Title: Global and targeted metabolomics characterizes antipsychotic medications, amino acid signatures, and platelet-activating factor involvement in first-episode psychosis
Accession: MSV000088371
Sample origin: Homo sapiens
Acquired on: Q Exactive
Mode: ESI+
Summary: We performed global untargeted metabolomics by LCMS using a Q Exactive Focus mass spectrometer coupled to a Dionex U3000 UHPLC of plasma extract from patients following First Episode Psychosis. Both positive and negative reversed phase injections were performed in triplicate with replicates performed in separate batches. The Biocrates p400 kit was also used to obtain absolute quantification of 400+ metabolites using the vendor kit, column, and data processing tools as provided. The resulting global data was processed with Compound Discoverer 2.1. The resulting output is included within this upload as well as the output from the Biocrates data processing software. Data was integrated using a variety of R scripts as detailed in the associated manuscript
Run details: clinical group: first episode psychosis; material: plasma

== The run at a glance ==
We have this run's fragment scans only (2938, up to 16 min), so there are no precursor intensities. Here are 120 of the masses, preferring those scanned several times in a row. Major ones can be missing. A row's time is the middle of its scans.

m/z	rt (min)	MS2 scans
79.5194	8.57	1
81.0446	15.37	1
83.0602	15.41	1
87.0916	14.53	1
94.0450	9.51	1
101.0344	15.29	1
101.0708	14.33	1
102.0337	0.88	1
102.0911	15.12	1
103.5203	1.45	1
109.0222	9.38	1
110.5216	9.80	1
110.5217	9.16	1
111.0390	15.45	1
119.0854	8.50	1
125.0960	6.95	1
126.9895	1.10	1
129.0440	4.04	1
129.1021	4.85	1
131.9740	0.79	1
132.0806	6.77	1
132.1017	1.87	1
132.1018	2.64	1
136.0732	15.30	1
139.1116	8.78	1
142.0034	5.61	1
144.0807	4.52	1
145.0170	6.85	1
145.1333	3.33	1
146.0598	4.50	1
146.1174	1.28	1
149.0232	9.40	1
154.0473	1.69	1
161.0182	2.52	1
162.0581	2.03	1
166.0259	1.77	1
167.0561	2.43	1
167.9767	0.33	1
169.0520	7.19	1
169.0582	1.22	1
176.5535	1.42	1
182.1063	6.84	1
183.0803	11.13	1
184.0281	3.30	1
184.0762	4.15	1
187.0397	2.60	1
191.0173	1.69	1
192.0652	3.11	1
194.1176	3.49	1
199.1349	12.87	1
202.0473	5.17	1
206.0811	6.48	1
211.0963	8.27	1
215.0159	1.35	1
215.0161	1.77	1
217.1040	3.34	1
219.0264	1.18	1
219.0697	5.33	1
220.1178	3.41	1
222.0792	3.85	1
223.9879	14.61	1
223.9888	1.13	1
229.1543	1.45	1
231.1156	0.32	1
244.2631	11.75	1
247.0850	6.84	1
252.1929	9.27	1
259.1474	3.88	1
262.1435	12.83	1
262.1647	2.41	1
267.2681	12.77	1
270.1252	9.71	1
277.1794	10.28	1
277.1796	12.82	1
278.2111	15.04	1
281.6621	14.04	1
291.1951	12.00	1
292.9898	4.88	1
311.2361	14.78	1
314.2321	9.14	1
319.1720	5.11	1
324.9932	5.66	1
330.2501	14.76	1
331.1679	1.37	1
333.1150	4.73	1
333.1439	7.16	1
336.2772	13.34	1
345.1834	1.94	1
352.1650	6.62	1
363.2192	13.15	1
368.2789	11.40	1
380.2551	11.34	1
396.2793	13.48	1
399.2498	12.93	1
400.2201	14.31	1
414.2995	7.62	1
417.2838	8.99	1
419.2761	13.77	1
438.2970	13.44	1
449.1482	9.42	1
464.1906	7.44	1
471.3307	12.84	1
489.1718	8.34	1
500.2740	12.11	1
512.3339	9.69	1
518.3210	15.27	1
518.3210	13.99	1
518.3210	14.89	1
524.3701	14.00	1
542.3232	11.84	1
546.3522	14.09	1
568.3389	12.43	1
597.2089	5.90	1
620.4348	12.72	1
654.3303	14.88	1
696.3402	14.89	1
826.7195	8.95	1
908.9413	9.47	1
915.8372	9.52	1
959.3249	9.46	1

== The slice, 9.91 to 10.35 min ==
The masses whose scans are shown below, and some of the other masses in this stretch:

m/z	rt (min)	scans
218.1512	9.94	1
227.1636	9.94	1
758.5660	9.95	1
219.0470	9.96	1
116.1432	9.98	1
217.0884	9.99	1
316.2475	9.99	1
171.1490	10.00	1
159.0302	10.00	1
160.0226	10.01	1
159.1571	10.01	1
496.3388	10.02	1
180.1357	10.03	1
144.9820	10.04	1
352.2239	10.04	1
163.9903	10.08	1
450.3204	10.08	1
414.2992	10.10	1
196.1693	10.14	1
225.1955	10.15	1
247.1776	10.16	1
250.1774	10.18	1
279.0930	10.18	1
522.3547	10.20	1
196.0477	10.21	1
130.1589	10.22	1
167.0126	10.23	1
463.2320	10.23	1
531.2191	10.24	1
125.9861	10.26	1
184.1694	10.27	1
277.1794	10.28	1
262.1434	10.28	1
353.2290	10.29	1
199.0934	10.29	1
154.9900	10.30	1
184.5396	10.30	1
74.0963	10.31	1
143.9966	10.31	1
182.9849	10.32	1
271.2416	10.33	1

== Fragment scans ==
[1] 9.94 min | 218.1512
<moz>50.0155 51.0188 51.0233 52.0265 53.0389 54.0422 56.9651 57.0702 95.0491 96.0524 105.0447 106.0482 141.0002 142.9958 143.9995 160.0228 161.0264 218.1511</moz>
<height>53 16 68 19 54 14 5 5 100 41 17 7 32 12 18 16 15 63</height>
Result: The ion is C12H21NNaO+. Another ion of the same compound would help confirm this.
Annotated peaks: m/z 218.1511 C12H21NNaO+ precursor; m/z 95.0491 C6H7O+ (loss of C6H14NNa); m/z 57.0702 C4H9+ (loss of C8H12NNaO); m/z 53.0389 C4H5+ (loss of C8H16NNaO); m/z 51.0233 C4H3+ (loss of C8H18NNaO); m/z 50.0155 C4H2+•

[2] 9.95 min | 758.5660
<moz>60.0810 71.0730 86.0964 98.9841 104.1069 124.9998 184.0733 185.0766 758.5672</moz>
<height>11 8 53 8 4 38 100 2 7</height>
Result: PC 34:2, C42H80NO8P, [M+H]+; phosphatidylcholine by its class-specific fragments.
Annotated peaks: m/z 758.5672 C42H81NO8P+ precursor; m/z 184.0733 C5H15NO4P+; m/z 124.9998 C2H6O4P+; m/z 104.1069 C5H14NO+; m/z 98.9841 H4O4P+; m/z 86.0964 C5H12N+; m/z 60.0810 C3H10N+

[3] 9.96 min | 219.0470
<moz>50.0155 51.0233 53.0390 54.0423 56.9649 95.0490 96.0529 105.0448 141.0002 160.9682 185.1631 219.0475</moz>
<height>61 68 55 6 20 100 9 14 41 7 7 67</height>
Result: Diphenylsulfone, O=S(=O)(c1ccccc1)c1ccccc1; C12H10O2S, [M+H]+. No standard was run. Likely class: Benzene and substituted derivatives.
Annotated peaks: m/z 219.0475 C12H11O2S+ precursor; m/z 141.0002 C6H5O2S+ from *S(=O)(=O)c1ccccc1; m/z 95.0490 C6H7O+ (loss of C6H4OS); m/z 53.0390 C4H5+ (loss of C8H6O2S); m/z 51.0233 C4H3+ (loss of C8H8O2S); m/z 50.0155 C4H2+•
Possible structures for C12H10O2S [M+H]+ (probability): 93% Diphenylsulfone, O=S(=O)(c1ccccc1)c1ccccc1; 7% other

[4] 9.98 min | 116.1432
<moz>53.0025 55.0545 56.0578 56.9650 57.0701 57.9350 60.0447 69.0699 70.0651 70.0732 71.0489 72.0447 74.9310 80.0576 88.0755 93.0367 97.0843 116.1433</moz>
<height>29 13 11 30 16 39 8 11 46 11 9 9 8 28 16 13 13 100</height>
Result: Precursor loses C3H9N to 57.0701. Small ions: 57.0701 C4H9+. Formula: undetermined. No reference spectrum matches.

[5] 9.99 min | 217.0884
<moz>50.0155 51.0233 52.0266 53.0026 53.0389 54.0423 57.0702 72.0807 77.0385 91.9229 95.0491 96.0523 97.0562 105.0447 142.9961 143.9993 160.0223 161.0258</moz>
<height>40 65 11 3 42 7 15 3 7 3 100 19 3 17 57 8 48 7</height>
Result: Small ions: 95.0491 C6H7O+, 57.0702 C4H9+, 53.0389 C4H5+, 51.0233 C4H3+. Formula: undetermined. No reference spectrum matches.

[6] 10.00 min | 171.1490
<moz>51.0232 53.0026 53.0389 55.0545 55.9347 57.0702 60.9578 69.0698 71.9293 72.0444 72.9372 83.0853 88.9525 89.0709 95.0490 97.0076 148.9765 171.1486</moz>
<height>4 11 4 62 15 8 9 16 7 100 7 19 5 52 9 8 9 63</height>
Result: C9H19N2O+; most likely C9H18N2O as [M+H]+. No structure assigned.
Annotated peaks: m/z 171.1486 C9H19N2O+ precursor; m/z 89.0709 C3H9N2O+ (loss of C6H10); m/z 83.0853 C6H11+ (loss of C3H8N2O); m/z 72.0444 C3H6NO+ (loss of C6H13N); m/z 69.0698 C5H9+ (loss of C4H10N2O); m/z 57.0702 C4H9+ (loss of C5H10N2O); m/z 55.0545 C4H7+ (loss of C5H12N2O); m/z 53.0389 C4H5+ (loss of C5H14N2O); m/z 53.0026 C3HO+; m/z 51.0232 C4H3+
Possible structures for C9H18N2O [M+H]+ (probability): 39% 3-Cyclohexyl-1,1-dimethylurea, CN(C)C(=O)NC1CCCCC1; 61% other

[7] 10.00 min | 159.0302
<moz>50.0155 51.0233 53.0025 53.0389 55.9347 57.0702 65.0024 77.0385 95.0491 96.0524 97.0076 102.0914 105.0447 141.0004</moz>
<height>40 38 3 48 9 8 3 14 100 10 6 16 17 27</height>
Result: The ion is C6H8NO2S+. Likely class: Benzene and substituted derivatives. What was isolated is the M+1 isotope of that ion.

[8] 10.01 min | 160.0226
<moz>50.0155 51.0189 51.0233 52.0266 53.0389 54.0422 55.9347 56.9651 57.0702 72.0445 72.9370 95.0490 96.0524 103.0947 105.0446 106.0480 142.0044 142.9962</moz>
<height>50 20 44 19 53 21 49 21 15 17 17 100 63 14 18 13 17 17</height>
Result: Precursor loses NH3 to 142.9962. Small ions: 105.0446 C6H5N2+, 72.0445 C3H6NO+. Formula: undetermined. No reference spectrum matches.

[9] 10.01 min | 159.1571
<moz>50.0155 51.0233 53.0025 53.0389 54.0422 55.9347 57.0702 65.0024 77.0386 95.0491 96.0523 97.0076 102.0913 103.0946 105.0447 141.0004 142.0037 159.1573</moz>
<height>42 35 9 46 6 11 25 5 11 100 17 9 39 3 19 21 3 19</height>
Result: Formula: undetermined. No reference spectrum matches.

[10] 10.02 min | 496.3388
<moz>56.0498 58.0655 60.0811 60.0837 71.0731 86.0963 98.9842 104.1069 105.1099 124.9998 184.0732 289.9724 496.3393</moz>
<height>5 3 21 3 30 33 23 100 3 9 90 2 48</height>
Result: Fragments are those of a lysophosphatidylcholine. Mass fits LPC 16:0, C24H50NO7P, as [M+H]+.
Annotated peaks: m/z 496.3393 C24H51NO7P+ precursor; m/z 184.0732 C5H15NO4P+; m/z 124.9998 C2H6O4P+; m/z 104.1069 C5H14NO+; m/z 98.9842 H4O4P+; m/z 86.0963 C5H12N+; m/z 60.0811 C3H10N+; m/z 56.0498 C3H6N+

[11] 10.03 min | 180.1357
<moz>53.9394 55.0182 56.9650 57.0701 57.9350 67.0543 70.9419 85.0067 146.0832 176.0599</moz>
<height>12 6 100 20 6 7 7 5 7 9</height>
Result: Small ions: 57.0701 C4H9+. Formula: undetermined. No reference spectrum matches.

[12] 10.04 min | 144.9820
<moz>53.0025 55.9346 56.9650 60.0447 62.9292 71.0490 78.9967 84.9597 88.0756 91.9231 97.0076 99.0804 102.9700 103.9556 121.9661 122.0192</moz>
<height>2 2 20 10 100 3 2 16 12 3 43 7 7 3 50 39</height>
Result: Likely inorganic or metal-containing ion. A better scan would help confirm this.

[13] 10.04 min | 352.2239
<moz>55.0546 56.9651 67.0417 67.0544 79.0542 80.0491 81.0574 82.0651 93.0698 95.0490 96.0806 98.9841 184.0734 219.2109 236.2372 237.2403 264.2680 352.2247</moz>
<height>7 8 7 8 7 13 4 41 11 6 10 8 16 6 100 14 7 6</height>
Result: The ion is C16H35NO5P+.

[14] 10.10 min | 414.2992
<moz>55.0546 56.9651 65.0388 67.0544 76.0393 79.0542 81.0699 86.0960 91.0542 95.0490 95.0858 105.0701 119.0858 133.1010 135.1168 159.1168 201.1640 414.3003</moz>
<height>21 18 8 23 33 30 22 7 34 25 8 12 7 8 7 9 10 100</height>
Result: Tentatively Glycoursodeoxycholic acid, CC(CCC(=O)NCC(=O)O)C1CCC2C3C(O)CC4CC(O)CCC4(C)C3CCC12C or a related isomer (C26H43NO5, [M+H-2H2O]+). Likely class: Steroids and steroid derivatives.
Annotated peaks: m/z 414.3003 C26H40NO3+ precursor; m/z 201.1640 C15H21+; m/z 159.1168 C12H15+; m/z 135.1168 C10H15+; m/z 133.1010 C10H13+; m/z 119.0858 C9H11+; m/z 105.0701 C8H9+; m/z 95.0858 C7H11+; m/z 95.0490 C6H7O+; m/z 91.0542 C7H7+; m/z 86.0960 C5H12N+; m/z 81.0699 C6H9+; m/z 79.0542 C6H7+; m/z 76.0393 C2H6NO2+; m/z 67.0544 C5H7+; m/z 65.0388 C5H5+; m/z 55.0546 C4H7+
Possible structures (probability): 19% Glycoursodeoxycholic acid, CC(CCC(=O)NCC(=O)O)C1CCC2C3C(O)CC4CC(O)CCC4(C)C3CCC12C as [M+H-2H2O]+; 11% Glycohyodeoxycholic acid, CC(CCC(=O)NCC(=O)O)C1CCC2C3CC(O)C4CC(O)CCC4(C)C3CCC12C as [M+H-2H2O]+; 7% CC(CCC(=O)NCC(=O)O)C1CCC2C3CC=C4CC(O)CCC4(C)C3CCC12C as [M+H-H2O]+; 6% glycodeoxycholic acid, CC(CCC(=O)NCC(=O)O)C1CCC2C3CCC4CC(O)CCC4(C)C3CC(O)C12C as [M+H-2H2O]+; 57% other

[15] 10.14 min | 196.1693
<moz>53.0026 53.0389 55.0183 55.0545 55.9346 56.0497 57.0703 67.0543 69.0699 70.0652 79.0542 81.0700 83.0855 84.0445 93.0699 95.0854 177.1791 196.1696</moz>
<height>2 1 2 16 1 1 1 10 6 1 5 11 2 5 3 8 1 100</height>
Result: C12H22NO+; most likely C12H21NO as [M+H]+. No structure assigned.
Annotated peaks: m/z 196.1696 C12H22NO+ precursor; m/z 95.0854 C7H11+ (loss of C5H11NO); m/z 93.0699 C7H9+ (loss of C5H13NO); m/z 84.0445 C4H6NO+ (loss of C8H16); m/z 83.0855 C6H11+ (loss of C6H11NO); m/z 81.0700 C6H9+ (loss of C6H13NO); m/z 79.0542 C6H7+ (loss of C6H15NO); m/z 70.0652 C4H8N+ (loss of C8H14O); m/z 69.0699 C5H9+ (loss of C7H13NO); m/z 67.0543 C5H7+ (loss of C7H15NO); m/z 57.0703 C4H9+ (loss of C8H13NO); m/z 56.0497 C3H6N+ (loss of C9H16O); m/z 55.0545 C4H7+ (loss of C8H15NO); m/z 55.0183 C3H3O+ (loss of C9H19N); m/z 53.0389 C4H5+ (loss of C8H17NO); m/z 53.0026 C3HO+ (loss of C9H21N)
Possible structures for C12H21NO [M+H]+ (probability): 17% 5-[(E)-oct-1-enyl]pyrrolidin-2-one, CCCCCCC=CC1CCC(=O)N1; 83% other

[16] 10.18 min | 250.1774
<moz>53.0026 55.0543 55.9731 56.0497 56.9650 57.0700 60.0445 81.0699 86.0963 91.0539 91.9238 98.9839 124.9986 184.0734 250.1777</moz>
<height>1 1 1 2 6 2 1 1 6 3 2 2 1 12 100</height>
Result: Small ions: 86.0963 C5H12N+, 81.0699 C6H9+, 60.0445 C2H6NO+, 57.0700 C4H9+, 56.0497 C3H6N+, 55.0543 C4H7+. Formula: undetermined. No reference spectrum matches.

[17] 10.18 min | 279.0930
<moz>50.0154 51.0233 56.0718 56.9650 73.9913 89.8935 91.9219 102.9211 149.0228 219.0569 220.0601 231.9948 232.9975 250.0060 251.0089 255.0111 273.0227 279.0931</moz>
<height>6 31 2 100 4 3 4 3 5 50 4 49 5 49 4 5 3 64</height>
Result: The ion is C18H16OP+. Some main peaks are unassigned, so the spectrum may be mixed.

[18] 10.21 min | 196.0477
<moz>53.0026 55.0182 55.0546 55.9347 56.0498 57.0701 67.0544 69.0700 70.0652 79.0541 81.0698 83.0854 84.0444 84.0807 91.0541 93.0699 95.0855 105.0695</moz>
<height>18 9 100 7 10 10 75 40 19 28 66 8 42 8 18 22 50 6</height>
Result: Small ions: 91.0541 C7H7+, 84.0444 C4H6NO+, 56.0498 C3H6N+, 55.0182 C3H3O+. Often a marker: 91.0541 (benzyl or tropylium), 84.0444 (glutamate or glutamine fragment); isomers are possible. Formula: undetermined. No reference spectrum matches.

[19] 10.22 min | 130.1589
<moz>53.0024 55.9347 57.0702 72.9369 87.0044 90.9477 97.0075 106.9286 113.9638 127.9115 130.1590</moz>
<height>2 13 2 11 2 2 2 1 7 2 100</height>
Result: Best ion formula, uncertain: C8H20N+.

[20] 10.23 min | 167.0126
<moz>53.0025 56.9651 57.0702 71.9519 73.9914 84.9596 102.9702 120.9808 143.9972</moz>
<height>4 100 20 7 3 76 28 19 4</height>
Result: Likely inorganic or metal-containing ion.

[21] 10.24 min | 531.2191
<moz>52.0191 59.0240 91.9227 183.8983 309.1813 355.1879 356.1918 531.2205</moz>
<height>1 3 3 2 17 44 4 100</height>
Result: C26H36NaO10+; most likely C26H36O10 as [M+Na]+. No structure assigned.
Annotated peaks: m/z 531.2205 C26H36NaO10+ precursor; m/z 355.1879 C20H28NaO4+ (loss of C6H8O6); m/z 309.1813 C19H26NaO2+

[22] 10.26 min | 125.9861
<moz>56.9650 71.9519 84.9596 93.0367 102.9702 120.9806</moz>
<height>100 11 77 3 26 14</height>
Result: Likely inorganic or metal-containing ion.

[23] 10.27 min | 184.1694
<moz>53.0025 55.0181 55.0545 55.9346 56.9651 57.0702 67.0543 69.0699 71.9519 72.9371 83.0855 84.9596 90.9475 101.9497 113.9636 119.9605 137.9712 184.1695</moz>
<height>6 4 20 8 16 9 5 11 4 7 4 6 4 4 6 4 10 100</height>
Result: C11H22NO+; most likely C11H21NO as [M+H]+. No structure assigned.

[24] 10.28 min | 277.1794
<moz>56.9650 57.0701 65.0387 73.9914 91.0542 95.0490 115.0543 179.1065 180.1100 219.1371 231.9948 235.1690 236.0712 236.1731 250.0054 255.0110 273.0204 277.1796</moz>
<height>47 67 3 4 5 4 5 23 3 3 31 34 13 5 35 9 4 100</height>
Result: C17H25O3+; most likely C17H24O3 as [M+H]+. No structure assigned.

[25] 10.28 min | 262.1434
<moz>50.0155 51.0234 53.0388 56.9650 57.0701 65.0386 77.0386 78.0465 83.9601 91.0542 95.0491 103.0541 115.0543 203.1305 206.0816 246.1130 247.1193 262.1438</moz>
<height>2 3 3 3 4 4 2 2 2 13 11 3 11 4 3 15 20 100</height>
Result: C15H20NO3+; most likely C15H19NO3 as [M+H]+. No structure assigned.
Annotated peaks: m/z 262.1438 C15H20NO3+ precursor; m/z 247.1193 C14H17NO3+•; m/z 246.1130 C14H16NO3+ (loss of CH4); m/z 206.0816 C11H12NO3+ (loss of C4H8); m/z 203.1305 C13H17NO+•; m/z 115.0543 C9H7+ (loss of C6H13NO3); m/z 103.0541 C8H7+ (loss of C7H13NO3); m/z 95.0491 C6H7O+ (loss of C9H13NO2); m/z 91.0542 C7H7+ (loss of C8H13NO3); m/z 78.0465 C6H6+•; m/z 77.0386 C6H5+ (loss of C9H15NO3); m/z 65.0386 C5H5+ (loss of C10H15NO3); m/z 57.0701 C4H9+; m/z 53.0388 C4H5+; m/z 51.0234 C4H3+

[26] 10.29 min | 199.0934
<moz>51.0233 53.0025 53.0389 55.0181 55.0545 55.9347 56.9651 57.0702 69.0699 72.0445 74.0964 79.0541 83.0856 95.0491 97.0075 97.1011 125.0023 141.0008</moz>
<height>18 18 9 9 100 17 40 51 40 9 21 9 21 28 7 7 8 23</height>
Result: Small ions: 97.1011 C7H13+, 83.0856 C6H11+, 69.0699 C5H9+, 57.0702 C4H9+, 55.0545 C4H7+. Formula: undetermined. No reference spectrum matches.

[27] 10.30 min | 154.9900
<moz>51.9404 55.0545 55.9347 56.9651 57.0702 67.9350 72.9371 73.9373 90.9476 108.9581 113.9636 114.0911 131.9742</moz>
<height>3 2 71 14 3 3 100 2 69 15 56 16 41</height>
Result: Likely inorganic or metal-containing ion.

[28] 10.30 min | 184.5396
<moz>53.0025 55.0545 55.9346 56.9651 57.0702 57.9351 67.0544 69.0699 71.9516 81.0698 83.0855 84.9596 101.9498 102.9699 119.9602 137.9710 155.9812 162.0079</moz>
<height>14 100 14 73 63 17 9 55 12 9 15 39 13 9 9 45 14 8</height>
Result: Likely inorganic or metal-containing ion. A better scan would help confirm this.

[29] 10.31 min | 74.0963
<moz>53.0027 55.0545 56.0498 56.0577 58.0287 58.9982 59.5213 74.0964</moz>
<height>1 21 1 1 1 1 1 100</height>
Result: Best ion formula, uncertain: C4H12N+.

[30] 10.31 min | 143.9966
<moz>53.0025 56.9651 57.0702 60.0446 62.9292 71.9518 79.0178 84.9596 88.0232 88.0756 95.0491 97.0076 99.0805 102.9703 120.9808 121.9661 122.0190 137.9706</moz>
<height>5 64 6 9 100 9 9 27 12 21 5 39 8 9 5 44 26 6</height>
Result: Likely inorganic or metal-containing ion. A better scan would help confirm this.

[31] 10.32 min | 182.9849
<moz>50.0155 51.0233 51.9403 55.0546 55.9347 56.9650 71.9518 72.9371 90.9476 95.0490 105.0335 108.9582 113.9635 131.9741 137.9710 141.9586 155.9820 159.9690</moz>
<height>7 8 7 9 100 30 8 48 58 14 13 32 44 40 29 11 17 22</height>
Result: Likely inorganic or metal-containing ion.

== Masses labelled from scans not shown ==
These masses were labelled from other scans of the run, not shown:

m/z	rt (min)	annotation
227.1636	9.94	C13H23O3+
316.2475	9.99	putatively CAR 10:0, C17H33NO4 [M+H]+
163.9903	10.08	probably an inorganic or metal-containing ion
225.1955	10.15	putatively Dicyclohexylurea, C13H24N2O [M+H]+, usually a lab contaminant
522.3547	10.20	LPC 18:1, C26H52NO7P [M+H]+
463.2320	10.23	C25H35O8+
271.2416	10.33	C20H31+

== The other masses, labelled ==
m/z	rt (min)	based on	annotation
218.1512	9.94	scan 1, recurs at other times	probably C12H21NNaO+ (perhaps background, or a peak's tail)
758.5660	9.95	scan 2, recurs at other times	PC 34:2, C42H80NO8P [M+H]+ (perhaps background, or a peak's tail)
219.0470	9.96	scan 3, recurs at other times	Diphenylsulfone, C12H10O2S [M+H]+, usually a lab contaminant (perhaps background, or a peak's tail)
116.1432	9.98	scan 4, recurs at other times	unassigned (perhaps background, or a peak's tail)
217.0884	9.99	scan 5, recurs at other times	unassigned (perhaps background, or a peak's tail)
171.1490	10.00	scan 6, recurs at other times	probably C9H18N2O [M+H]+ (perhaps background, or a peak's tail)
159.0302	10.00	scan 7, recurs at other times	perhaps an isotope peak of C6H8NO2S+ (perhaps background, or a peak's tail)
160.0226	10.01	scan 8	unassigned
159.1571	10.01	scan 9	unassigned
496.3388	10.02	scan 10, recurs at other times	LPC 16:0, C24H50NO7P [M+H]+ (perhaps background, or a peak's tail)
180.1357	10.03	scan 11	unassigned
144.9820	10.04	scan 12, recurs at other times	probably an inorganic or metal-containing ion (perhaps background, or a peak's tail)
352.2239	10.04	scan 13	probably C16H35NO5P+
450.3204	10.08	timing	probably [M+H]+ of the molecule that gives 414.2992 (tentatively Glycoursodeoxycholic acid or an isomer)
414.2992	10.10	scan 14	tentatively Glycoursodeoxycholic acid or an isomer, C26H43NO5 [M+H-2H2O]+
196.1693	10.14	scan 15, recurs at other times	probably C12H21NO [M+H]+ (perhaps background, or a peak's tail)
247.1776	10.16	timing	probably [M+Na]+ of the molecule that gives 225.1955 (putatively Dicyclohexylurea), usually a lab contaminant
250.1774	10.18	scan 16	unassigned
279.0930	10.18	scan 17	probably C18H16OP+ (the spectrum may be mixed)
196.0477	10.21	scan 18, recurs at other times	unassigned (perhaps background, or a peak's tail)
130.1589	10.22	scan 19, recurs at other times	tentatively C8H20N+ (perhaps background, or a peak's tail)
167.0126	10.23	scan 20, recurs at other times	probably an inorganic or metal-containing ion (perhaps background, or a peak's tail)
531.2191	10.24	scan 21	probably C26H36O10 [M+Na]+
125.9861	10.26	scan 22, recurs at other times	probably an inorganic or metal-containing ion (perhaps background, or a peak's tail)
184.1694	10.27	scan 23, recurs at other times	probably C11H21NO [M+H]+ (perhaps background, or a peak's tail)
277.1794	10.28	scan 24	probably C17H24O3 [M+H]+
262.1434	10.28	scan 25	probably C15H19NO3 [M+H]+
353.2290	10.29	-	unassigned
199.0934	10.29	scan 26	unassigned
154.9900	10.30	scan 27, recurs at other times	probably an inorganic or metal-containing ion (perhaps background, or a peak's tail)
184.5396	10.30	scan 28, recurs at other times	probably an inorganic or metal-containing ion (perhaps background, or a peak's tail)
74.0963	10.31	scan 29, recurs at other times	tentatively C4H12N+ (perhaps background, or a peak's tail)
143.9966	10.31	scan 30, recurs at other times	probably an inorganic or metal-containing ion (perhaps background, or a peak's tail)
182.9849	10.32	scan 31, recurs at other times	probably an inorganic or metal-containing ion (perhaps background, or a peak's tail)

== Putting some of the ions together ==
- At 10.10 min, 2 masses probably come from one molecule, tentatively Glycoursodeoxycholic acid or an isomer (C26H43NO5): 414.2992 [M+H-2H2O]+ and 450.3204 [M+H]+.
- At 10.15 min, 2 masses probably come from one molecule, putatively Dicyclohexylurea (C13H24N2O), usually a lab contaminant: 225.1955 [M+H]+ and 247.1776 [M+Na]+.